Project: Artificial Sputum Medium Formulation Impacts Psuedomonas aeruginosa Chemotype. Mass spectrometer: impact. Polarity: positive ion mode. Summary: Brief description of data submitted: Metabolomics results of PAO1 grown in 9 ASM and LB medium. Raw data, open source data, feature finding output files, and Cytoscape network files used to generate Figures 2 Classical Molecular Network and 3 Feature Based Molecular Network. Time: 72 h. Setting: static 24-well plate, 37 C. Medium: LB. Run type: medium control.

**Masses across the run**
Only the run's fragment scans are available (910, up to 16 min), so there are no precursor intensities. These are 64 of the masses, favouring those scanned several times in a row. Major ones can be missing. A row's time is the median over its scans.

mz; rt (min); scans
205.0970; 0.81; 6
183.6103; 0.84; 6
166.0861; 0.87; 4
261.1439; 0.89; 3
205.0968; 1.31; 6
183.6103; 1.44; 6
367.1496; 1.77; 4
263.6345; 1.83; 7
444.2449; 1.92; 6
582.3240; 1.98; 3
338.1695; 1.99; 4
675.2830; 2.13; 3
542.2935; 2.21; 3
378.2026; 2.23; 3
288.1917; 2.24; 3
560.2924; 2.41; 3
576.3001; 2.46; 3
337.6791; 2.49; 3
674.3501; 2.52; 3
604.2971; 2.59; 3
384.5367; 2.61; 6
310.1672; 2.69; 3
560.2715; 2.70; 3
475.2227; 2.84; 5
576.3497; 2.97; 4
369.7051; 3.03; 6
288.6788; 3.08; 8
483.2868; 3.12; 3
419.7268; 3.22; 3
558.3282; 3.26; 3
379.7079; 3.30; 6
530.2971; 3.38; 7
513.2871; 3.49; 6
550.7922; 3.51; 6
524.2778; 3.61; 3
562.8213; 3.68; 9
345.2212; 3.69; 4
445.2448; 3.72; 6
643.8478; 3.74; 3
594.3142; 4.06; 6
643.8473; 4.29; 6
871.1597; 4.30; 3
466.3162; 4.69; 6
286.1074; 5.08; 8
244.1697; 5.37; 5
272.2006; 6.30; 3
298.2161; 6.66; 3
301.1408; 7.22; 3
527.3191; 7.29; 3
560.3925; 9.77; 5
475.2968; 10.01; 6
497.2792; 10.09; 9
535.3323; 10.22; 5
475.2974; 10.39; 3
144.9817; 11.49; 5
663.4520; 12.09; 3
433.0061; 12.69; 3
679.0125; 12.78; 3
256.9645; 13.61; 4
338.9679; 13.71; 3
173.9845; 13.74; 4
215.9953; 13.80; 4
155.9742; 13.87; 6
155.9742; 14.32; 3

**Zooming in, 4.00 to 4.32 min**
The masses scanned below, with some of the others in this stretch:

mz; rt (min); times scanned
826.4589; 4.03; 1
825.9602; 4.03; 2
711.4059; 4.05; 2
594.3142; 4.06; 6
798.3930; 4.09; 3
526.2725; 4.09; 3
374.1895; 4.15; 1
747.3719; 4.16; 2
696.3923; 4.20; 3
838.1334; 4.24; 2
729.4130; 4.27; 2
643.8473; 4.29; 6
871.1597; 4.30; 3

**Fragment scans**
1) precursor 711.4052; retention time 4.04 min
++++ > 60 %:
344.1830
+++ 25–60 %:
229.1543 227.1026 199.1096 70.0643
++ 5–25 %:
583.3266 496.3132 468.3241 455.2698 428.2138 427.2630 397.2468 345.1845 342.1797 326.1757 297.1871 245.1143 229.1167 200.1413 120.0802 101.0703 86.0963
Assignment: Small ions: 120.0802 C8H10N+, 101.0703 C4H9N2O+, 86.0963 C5H12N+, 70.0643 C4H8N+. Commonly read as 70.0643 (proline immonium), though other structures fit. Formula: undetermined. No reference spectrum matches.

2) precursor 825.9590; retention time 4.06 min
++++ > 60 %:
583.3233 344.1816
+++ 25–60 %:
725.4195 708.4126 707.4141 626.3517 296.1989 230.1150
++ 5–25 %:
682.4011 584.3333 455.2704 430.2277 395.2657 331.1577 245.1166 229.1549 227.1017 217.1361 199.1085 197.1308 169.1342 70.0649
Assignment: Small ions: 169.1342 C9H17N2O+, 70.0649 C4H8N+. Commonly read as 70.0649 (proline immonium), though other structures fit. Formula: undetermined. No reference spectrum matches.

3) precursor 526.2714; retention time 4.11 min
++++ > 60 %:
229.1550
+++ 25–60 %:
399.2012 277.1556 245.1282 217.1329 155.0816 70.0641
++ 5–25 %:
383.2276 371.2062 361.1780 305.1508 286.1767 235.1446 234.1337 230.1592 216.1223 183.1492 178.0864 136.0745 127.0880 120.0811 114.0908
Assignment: Small ions: 120.0811 C8H10N+, 70.0641 C4H8N+. Commonly read as 70.0641 (proline immonium), though other structures fit. Formula: undetermined. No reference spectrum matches.

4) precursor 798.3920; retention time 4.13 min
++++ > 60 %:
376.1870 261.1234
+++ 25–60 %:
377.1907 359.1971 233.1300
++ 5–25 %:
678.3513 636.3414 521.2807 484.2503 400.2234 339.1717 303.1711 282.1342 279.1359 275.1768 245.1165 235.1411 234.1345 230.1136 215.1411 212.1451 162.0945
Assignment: Ion C40H56N5O12+, likely [M+H]+ of C40H55N5O12; structure open.
Chance of each structure for C40H55N5O12 [M+H]+: CC(C)CC(NC(=O)C(Cc1ccccc1)NCC(=O)C(O)C(O)C(O)CO)C(=O)N1CCCC1C(=O)NC(Cc1ccc(O)cc1)C(=O)N1CCCC1C(=O)O (in silico) 11%; not listed 89%
Peaks: 303.1711 = C17H23N2O3+; 261.1234 = C14H17N2O3+; 245.1165 = C15H17O3+; 230.1136 = C9H16N3O4+

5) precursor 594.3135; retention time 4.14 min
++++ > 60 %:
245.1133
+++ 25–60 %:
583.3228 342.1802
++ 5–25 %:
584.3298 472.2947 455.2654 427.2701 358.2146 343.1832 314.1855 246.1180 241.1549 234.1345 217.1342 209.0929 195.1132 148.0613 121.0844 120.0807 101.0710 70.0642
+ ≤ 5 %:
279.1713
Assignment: Best ion formula, uncertain: C27H48NO13+. This spectrum alone may not be enough to confirm it. Some main peaks are unassigned, so the spectrum may be mixed.

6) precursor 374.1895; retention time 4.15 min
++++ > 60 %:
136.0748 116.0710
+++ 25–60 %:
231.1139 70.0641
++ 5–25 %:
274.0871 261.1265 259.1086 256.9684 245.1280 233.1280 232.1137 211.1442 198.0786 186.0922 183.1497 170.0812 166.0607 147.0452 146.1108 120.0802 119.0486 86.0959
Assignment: Small ions: 120.0802 C8H10N+, 116.0710 C5H10NO2+, 86.0959 C5H12N+, 70.0641 C4H8N+. Commonly read as 120.0802 (phenylalanine immonium), 86.0959 (leucine or isoleucine immonium), 70.0641 (proline immonium), though other structures fit. Ranked ion formulas (unconfirmed): C20H28N3O2S+ 0.14. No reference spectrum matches.

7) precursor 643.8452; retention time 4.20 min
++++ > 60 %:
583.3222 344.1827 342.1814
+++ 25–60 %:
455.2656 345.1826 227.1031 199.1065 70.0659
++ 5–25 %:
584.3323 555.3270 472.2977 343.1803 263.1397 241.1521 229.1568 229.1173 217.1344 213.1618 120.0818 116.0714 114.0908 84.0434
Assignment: Small ions: 120.0818 C8H10N+, 116.0714 C5H10NO2+, 70.0659 C4H8N+. Commonly read as 120.0818 (phenylalanine immonium), 70.0659 (proline immonium), though other structures fit. Formula: undetermined. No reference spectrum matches.

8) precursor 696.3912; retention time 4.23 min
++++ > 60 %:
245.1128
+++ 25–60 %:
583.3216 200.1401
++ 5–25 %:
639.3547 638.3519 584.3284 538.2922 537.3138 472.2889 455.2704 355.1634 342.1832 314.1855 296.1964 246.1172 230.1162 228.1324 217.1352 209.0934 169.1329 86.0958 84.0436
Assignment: Best ion formula, uncertain: C36H58NO12+. This spectrum alone may not be enough to confirm it.
Peaks: 638.3519 = C33H52NO11+ (C3H6O lost); 583.3216 = C34H47O8+; 472.2889 = C24H42NO8+; 342.1832 = C24H24NO+; 230.1162 = C14H16NO2+

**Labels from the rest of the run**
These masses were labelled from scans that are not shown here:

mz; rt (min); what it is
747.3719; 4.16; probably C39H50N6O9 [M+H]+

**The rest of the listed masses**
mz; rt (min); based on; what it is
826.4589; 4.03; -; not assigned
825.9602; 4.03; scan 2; not assigned
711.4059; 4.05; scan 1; not assigned
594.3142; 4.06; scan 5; tentatively C27H48NO13+ (the spectrum may be mixed)
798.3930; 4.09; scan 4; probably C40H55N5O12 [M+H]+
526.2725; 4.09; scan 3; not assigned
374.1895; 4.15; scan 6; not assigned
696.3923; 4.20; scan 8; tentatively C36H58NO12+
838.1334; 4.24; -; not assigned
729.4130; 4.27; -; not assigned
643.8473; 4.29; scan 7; not assigned
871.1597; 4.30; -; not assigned